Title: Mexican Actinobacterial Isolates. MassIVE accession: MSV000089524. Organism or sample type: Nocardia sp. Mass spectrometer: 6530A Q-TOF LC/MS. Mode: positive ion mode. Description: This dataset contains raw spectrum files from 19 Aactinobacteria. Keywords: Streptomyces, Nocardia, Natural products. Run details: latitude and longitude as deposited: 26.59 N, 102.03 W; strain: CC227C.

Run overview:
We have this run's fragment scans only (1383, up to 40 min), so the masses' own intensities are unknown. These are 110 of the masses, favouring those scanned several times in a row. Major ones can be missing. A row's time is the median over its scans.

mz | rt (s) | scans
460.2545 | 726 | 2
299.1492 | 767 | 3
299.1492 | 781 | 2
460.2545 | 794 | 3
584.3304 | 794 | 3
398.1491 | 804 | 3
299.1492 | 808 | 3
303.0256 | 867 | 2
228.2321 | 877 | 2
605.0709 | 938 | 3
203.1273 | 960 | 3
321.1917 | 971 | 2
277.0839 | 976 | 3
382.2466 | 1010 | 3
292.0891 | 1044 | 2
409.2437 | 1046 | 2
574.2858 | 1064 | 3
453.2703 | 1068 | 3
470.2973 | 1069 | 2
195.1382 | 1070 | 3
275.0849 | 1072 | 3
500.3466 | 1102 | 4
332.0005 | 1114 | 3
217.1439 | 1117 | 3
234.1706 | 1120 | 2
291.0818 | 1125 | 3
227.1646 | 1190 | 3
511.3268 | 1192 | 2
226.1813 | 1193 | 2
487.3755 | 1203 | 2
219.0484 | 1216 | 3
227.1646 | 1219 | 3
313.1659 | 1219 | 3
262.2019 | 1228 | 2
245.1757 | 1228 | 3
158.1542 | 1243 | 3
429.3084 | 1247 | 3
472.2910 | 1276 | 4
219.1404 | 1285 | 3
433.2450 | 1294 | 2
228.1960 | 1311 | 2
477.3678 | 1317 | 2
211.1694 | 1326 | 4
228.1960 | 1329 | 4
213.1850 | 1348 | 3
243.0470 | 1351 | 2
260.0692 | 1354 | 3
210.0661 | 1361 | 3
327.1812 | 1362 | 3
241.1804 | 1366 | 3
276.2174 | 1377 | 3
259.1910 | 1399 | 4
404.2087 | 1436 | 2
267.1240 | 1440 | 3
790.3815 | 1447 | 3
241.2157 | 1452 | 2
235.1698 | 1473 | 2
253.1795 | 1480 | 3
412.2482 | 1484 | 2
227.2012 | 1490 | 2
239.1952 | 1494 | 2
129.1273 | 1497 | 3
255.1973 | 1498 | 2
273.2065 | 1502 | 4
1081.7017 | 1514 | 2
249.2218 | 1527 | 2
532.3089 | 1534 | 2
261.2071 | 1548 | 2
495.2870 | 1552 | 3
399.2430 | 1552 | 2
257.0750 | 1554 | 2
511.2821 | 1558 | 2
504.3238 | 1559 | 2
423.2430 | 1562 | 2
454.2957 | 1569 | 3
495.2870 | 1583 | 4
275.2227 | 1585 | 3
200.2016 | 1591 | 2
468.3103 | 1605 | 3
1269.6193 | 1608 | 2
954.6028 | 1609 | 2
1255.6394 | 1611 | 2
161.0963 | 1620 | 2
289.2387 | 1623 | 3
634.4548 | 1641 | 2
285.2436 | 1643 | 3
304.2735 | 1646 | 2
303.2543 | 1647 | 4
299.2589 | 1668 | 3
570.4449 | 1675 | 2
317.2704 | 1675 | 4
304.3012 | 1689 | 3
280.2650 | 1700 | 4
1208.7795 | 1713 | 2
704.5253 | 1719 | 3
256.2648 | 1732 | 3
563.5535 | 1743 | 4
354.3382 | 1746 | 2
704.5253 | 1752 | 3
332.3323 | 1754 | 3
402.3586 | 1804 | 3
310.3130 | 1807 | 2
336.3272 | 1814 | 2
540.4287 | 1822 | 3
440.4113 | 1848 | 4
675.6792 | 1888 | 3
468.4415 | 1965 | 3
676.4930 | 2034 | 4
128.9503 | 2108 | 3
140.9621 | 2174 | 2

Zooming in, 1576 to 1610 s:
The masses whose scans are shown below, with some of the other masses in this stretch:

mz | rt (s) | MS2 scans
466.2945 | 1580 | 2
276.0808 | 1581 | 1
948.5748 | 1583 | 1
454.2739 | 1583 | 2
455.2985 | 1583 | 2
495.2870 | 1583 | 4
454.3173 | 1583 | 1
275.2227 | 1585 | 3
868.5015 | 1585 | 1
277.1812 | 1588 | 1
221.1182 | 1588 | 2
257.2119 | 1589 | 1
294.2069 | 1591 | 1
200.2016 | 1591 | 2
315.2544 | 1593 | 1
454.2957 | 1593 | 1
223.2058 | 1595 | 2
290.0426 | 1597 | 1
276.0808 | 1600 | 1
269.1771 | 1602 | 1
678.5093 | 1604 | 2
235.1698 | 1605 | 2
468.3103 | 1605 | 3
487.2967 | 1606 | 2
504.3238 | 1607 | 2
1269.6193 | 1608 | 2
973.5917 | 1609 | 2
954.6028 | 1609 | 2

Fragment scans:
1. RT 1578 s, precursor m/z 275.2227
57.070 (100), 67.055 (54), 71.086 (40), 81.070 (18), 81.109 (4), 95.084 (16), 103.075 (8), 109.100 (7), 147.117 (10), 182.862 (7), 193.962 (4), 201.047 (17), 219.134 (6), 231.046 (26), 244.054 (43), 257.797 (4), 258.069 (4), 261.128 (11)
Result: A weak lead: MG 12:0, C15H30O4, [M+H]+.
Peak formulas, by exact mass: m/z 57.070 C4H9+ | m/z 67.055 C5H7+ | m/z 71.086 C5H11+ | m/z 81.070 C6H9+ | m/z 95.084 C7H11+ | m/z 103.075 C5H11O2+ loss of C10H20O2 | m/z 109.100 C8H13+ | m/z 147.117 C11H15+

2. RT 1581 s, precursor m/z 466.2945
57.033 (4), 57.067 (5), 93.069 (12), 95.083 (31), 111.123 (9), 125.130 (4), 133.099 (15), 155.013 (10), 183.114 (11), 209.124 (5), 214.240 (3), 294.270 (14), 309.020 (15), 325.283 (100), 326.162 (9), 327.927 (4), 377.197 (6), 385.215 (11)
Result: Best ion formula, uncertain: C22H45NO7P+.

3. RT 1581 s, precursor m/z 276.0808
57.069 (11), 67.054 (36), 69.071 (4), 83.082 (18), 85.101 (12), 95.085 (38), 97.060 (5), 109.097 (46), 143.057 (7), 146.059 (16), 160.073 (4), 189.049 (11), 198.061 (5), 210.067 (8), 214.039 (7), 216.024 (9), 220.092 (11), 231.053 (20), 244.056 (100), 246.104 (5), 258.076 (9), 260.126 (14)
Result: Neutral losses: CH4O to 244.056. Small ions: 57.069 C4H9+. No confident formula. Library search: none.

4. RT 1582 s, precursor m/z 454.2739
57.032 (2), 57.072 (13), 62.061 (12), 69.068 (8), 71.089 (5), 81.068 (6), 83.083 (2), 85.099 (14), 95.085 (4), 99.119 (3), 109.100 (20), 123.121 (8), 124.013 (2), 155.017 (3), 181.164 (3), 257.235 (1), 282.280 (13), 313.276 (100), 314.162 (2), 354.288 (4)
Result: Small ions: 85.099 C6H13+, 62.061 C2H8NO+, 57.072 C4H9+. No confident formula. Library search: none.

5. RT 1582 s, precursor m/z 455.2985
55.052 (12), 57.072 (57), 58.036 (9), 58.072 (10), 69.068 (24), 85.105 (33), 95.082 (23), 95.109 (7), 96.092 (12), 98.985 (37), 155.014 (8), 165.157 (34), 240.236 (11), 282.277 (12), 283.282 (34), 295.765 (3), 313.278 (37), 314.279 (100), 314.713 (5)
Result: Best ion formula, uncertain: C21H45NO7P+. The selected precursor is its M+1 isotope peak.

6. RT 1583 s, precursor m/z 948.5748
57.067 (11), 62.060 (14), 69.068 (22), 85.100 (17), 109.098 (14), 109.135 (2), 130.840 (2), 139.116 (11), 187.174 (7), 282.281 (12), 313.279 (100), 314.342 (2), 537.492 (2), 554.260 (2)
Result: Small ions: 85.100 C6H13+, 69.068 C5H9+, 62.060 C2H8NO+. No confident formula. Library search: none.

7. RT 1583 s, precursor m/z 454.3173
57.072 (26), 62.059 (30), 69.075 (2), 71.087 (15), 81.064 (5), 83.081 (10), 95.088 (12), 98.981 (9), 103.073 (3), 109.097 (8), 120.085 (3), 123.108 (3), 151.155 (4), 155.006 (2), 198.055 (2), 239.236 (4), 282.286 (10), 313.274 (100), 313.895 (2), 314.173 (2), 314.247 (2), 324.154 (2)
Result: Small ions: 71.087 C5H11+, 62.059 C2H8NO+. Candidate ion formulas, none certain: C25H44NO6+, score 0.23. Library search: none.

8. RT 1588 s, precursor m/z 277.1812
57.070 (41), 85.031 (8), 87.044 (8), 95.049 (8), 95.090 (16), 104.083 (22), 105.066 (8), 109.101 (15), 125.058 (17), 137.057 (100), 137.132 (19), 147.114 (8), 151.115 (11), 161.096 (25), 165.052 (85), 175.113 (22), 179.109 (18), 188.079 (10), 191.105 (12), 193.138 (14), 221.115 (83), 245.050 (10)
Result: Best ion formula, uncertain: C17H25O3+.
Peak formulas, by exact mass: m/z 57.070 C4H9+ | m/z 87.044 C4H7O2+ loss of C13H18O | m/z 95.049 C6H7O+ loss of C11H18O2 | m/z 109.101 C8H13+ loss of C9H12O3 | m/z 125.058 C7H9O2+ loss of C10H16O | m/z 137.132 C10H17+ loss of C7H8O3 | m/z 161.096 C11H13O+ loss of C6H12O2 | m/z 175.113 C12H15O+ loss of C5H10O2 | m/z 191.105 C12H15O2+ loss of C5H10O | m/z 221.115 C13H17O3+ loss of C4H8

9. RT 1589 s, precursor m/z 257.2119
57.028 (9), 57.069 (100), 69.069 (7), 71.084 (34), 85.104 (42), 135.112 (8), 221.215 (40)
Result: Best ion formula, uncertain: C15H29O3+.
Peak formulas, by exact mass: m/z 57.069 C4H9+ | m/z 69.069 C5H9+ loss of C10H20O3 | m/z 71.084 C5H11+ loss of C10H18O3

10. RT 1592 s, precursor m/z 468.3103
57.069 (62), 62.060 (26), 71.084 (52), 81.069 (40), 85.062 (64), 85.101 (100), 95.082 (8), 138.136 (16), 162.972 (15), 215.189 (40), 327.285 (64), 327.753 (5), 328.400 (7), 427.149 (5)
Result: Level 3: LPE 17:0 | C22H46NO7P | [M+H]+.
Peak formulas, by exact mass: m/z 57.069 C4H9+ | m/z 62.060 C2H8NO+ | m/z 71.084 C5H11+ | m/z 81.069 C6H9+ | m/z 85.101 C6H13+ | m/z 327.285 C20H39O3+ loss of C2H8NO4P

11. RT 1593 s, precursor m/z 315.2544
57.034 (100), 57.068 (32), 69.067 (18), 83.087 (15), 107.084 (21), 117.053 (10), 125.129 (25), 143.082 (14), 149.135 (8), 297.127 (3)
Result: Likely formula C18H34O4 ([M+H]+, ion C18H35O4+).
Peak formulas, by exact mass: m/z 57.034 C3H5O+ | m/z 57.068 C4H9+ | m/z 83.087 C6H11+ | m/z 107.084 C8H11+ | m/z 117.053 C5H9O3+ loss of C13H26O

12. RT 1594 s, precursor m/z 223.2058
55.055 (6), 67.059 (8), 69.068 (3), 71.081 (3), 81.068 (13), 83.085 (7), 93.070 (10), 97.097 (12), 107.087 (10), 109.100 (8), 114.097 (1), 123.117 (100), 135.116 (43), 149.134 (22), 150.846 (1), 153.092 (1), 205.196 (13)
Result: The ion is C15H27O+.
Peak formulas, by exact mass: m/z 55.055 C4H7+ loss of C11H20O | m/z 81.068 C6H9+ loss of C9H18O | m/z 83.085 C6H11+ loss of C9H16O | m/z 93.070 C7H9+ loss of C8H18O | m/z 109.100 C8H13+ loss of C7H14O | m/z 123.117 C9H15+ loss of C6H12O | m/z 135.116 C10H15+ loss of C5H12O | m/z 149.134 C11H17+ loss of C4H10O | m/z 205.196 C15H25+ loss of H2O

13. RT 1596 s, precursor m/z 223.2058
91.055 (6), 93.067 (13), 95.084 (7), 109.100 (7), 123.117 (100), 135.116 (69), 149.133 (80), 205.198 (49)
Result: The ion is C15H27O+.
Peak formulas, by exact mass: m/z 91.055 C7H7+ | m/z 95.084 C7H11+ loss of C8H16O | m/z 109.100 C8H13+ loss of C7H14O | m/z 123.117 C9H15+ loss of C6H12O | m/z 135.116 C10H15+ loss of C5H12O | m/z 149.133 C11H17+ loss of C4H10O

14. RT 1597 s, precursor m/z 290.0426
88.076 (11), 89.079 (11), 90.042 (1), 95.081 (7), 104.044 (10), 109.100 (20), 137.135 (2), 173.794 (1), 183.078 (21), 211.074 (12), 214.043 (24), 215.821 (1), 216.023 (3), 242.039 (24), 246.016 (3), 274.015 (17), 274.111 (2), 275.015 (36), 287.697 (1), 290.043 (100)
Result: Neutral losses: CH4S to 242.039. Small ions: 88.076 C4H10NO+. No confident formula. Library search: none.

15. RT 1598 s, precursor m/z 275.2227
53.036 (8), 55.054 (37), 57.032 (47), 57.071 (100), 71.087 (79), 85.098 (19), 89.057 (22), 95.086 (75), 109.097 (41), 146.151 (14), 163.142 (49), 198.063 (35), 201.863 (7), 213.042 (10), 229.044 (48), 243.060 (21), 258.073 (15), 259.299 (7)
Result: [M+H]+ of MG 12:0, C15H30O4.
Peak formulas, by exact mass: m/z 55.054 C4H7+ | m/z 57.032 C3H5O+ | m/z 57.071 C4H9+ | m/z 71.087 C5H11+ | m/z 95.086 C7H11+

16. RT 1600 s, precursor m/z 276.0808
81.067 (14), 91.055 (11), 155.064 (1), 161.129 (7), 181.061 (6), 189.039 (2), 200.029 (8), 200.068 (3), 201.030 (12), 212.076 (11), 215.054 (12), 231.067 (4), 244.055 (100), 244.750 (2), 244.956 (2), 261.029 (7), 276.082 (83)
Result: [M+H]+ of C13H13N3O2S, probably Collismycin A, COc1cc(-c2ccccn2)nc(C=NO)c1SC.
Peak formulas, by exact mass: m/z 91.055 C7H7+ loss of C6H7N3O2S | m/z 244.055 C12H10N3OS+ loss of CH4O | m/z 276.082 C13H14N3O2S+ (precursor)
Candidates for C13H13N3O2S [M+H]+, with the chance of each: Collismycin A, COc1cc(-c2ccccn2)nc(C=NO)c1SC (0.81) | something else (0.19)

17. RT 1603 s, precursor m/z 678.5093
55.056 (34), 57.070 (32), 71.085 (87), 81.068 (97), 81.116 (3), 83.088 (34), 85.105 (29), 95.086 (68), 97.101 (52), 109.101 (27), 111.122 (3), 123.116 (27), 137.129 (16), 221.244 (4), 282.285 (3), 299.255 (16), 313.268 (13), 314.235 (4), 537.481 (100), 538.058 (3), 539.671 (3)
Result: Level 3: PE 31:0 | C36H72NO8P | [M+H]+.
Peak formulas, by exact mass: m/z 57.070 C4H9+ | m/z 71.085 C5H11+ | m/z 81.068 C6H9+ | m/z 95.086 C7H11+ | m/z 97.101 C7H13+ | m/z 109.101 C8H13+ | m/z 123.116 C9H15+ | m/z 299.255 C18H35O3+ | m/z 314.235 C17H32NO4+

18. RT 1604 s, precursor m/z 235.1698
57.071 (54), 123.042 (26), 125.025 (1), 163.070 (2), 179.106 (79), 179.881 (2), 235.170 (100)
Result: [M+H]+ of C15H22O2, probably 3,5-Ditert-butyl-4-hydroxybenzaldehyde, CC(C)(C)c1cc(C=O)cc(C(C)(C)C)c1O.
Peak formulas, by exact mass: m/z 57.071 C4H9+ from *C(C)(C)C | m/z 123.042 C7H7O2+ loss of C8H16 | m/z 179.106 C11H15O2+ from *c1cc(C=O)cc(C(C)(C)C)c1O | m/z 235.170 C15H23O2+ (precursor)
Candidates for C15H22O2 [M+H]+, with the chance of each: 3,5-Ditert-butyl-4-hydroxybenzaldehyde, CC(C)(C)c1cc(C=O)cc(C(C)(C)C)c1O (0.88) | 3,5-Di-tert-butylsalicylaldehyde, CC(C)(C)c1cc(C=O)c(O)c(C(C)(C)C)c1 (0.06) | something else (0.06)

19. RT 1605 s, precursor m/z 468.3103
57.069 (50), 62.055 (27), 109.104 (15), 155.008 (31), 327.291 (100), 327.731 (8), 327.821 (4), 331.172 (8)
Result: Fragments are those of a lysophosphatidylethanolamine. Mass fits LPE 17:0, C22H46NO7P, as [M+H]+.
Peak formulas, by exact mass: m/z 57.069 C4H9+ | m/z 327.291 C20H39O3+ loss of C2H8NO4P

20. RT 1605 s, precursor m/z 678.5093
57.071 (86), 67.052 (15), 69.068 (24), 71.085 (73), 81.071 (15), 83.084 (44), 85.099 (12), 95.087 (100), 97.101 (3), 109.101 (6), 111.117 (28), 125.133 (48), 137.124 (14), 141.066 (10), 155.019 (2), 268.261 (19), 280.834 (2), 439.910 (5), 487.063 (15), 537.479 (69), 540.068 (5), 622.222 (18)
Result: phosphatidylethanolamine; PE 31:0; C36H72NO8P; [M+H]+.
Peak formulas, by exact mass: m/z 57.071 C4H9+ | m/z 69.068 C5H9+ | m/z 71.085 C5H11+ | m/z 81.071 C6H9+ | m/z 83.084 C6H11+ | m/z 85.099 C6H13+ | m/z 95.087 C7H11+ | m/z 109.101 C8H13+ | m/z 111.117 C8H15+ | m/z 125.133 C9H17+ | m/z 141.066 C4H14O3P+ | m/z 268.261 C17H34NO+

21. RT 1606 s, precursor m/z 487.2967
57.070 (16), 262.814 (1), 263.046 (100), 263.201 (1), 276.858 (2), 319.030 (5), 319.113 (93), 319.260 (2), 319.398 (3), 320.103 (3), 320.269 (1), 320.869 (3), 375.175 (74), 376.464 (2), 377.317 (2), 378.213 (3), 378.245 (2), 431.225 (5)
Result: Likely formula C29H43O4P ([M+H]+, ion C29H44O4P+). Class: Organic phosphoric acids and derivatives. This scan alone may not settle the call.
Peak formulas, by exact mass: m/z 57.070 C4H9+ | m/z 375.175 C21H28O4P+ loss of C8H16
Candidates for C29H43O4P [M+H]+, with the chance of each: CC(C)(C)c1cc2c(c(C(C)(C)C)c1)OP(=O)(O)Oc1c(cc(C(C)(C)C)cc1C(C)(C)C)C2 (0.43) | CC(C)(C)c1ccc2c(C(C)(C)C)c1Cc1c(C(C)(C)C)ccc(c1C(C)(C)C)OP(=O)(O)O2 (0.03) | COP1(=O)Oc2c(cc(C(C)(C)C)cc2C(C)(C)C)-c2cc(C(C)(C)C)cc(C(C)(C)C)c2O1 (0.03) | CC(C)(C)c1cc2c(c(C(C)(C)C)c1)Cc1c(cc(C(C)(C)C)cc1C(C)(C)C)OP(=O)(O)O2 (0.03) | something else (0.48)

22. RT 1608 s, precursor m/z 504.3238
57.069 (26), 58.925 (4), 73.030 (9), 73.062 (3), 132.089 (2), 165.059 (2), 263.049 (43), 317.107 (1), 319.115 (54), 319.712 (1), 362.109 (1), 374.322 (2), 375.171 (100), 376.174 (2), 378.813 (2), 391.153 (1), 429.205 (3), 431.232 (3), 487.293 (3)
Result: Elutes with scan 21, and the two masses fit one molecule, C29H43O4P, as [M+H]+ there and [M+NH4]+ here. [M+NH4]+ of C29H43O4P; best candidate, uncertain: CC(C)(C)c1cc2c(c(C(C)(C)C)c1)OP(=O)(O)Oc1c(cc(C(C)(C)C)cc1C(C)(C)C)C2. This scan alone may not settle the call.
Peak formulas, by exact mass: m/z 57.069 C4H9+ | m/z 375.171 C21H28O4P+ loss of C8H19N
Candidates for C29H43O4P [M+NH4]+, with the chance of each: CC(C)(C)c1cc2c(c(C(C)(C)C)c1)OP(=O)(O)Oc1c(cc(C(C)(C)C)cc1C(C)(C)C)C2 (0.57) | something else (0.43)

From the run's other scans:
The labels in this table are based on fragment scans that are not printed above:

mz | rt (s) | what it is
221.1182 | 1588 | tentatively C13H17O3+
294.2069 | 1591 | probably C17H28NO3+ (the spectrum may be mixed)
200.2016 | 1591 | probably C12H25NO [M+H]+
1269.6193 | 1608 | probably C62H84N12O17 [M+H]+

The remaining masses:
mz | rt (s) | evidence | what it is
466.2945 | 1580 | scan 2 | tentatively C22H45NO7P+
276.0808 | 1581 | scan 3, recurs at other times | unassigned (perhaps background, or a peak's tail)
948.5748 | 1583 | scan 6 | unassigned
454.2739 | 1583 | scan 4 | unassigned
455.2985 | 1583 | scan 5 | perhaps an isotope peak of C21H45NO7P+
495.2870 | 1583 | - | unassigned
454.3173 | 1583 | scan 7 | unassigned
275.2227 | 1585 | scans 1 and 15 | MG 12:0, C15H30O4 [M+H]+
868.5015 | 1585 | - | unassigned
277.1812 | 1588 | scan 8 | tentatively C17H25O3+
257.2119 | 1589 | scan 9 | tentatively C15H29O3+
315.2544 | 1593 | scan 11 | probably C18H34O4 [M+H]+
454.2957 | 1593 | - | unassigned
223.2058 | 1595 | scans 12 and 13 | C15H27O+
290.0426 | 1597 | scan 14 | unassigned
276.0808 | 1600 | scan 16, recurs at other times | likely Collismycin A, C13H13N3O2S [M+H]+ (perhaps background, or a peak's tail)
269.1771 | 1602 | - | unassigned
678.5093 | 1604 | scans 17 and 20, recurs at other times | PE 31:0, C36H72NO8P [M+H]+ (perhaps background, or a peak's tail)
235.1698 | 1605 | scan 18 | likely 3,5-Ditert-butyl-4-hydroxybenzaldehyde, C15H22O2 [M+H]+, usually a lab contaminant
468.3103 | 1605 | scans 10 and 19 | LPE 17:0, C22H46NO7P [M+H]+
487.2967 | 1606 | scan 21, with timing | probably [M+H]+ of the molecule that gives 504.3238 (C29H43O4P), usually a lab contaminant
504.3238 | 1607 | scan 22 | tentatively CC(C)(C)c1cc2c(c(C(C)(C)C)c1)OP(=O)(O)Oc1c(cc(C(C)(C)C)cc1C(C)(C)C)C2, C29H43O4P [M+NH4]+, usually a lab contaminant
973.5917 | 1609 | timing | probably [2M+H]+ of the molecule that gives 504.3238 (C29H43O4P), usually a lab contaminant
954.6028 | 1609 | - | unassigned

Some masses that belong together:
- At 1607 s, 3 masses probably come from one molecule, tentatively CC(C)(C)c1cc2c(c(C(C)(C)C)c1)OP(=O)(O)Oc1c(cc(C(C)(C)C)cc1C(C)(C)C)C2 (C29H43O4P), usually a lab contaminant: 504.3238 [M+NH4]+, 487.2967 [M+H]+ and 973.5917 [2M+H]+.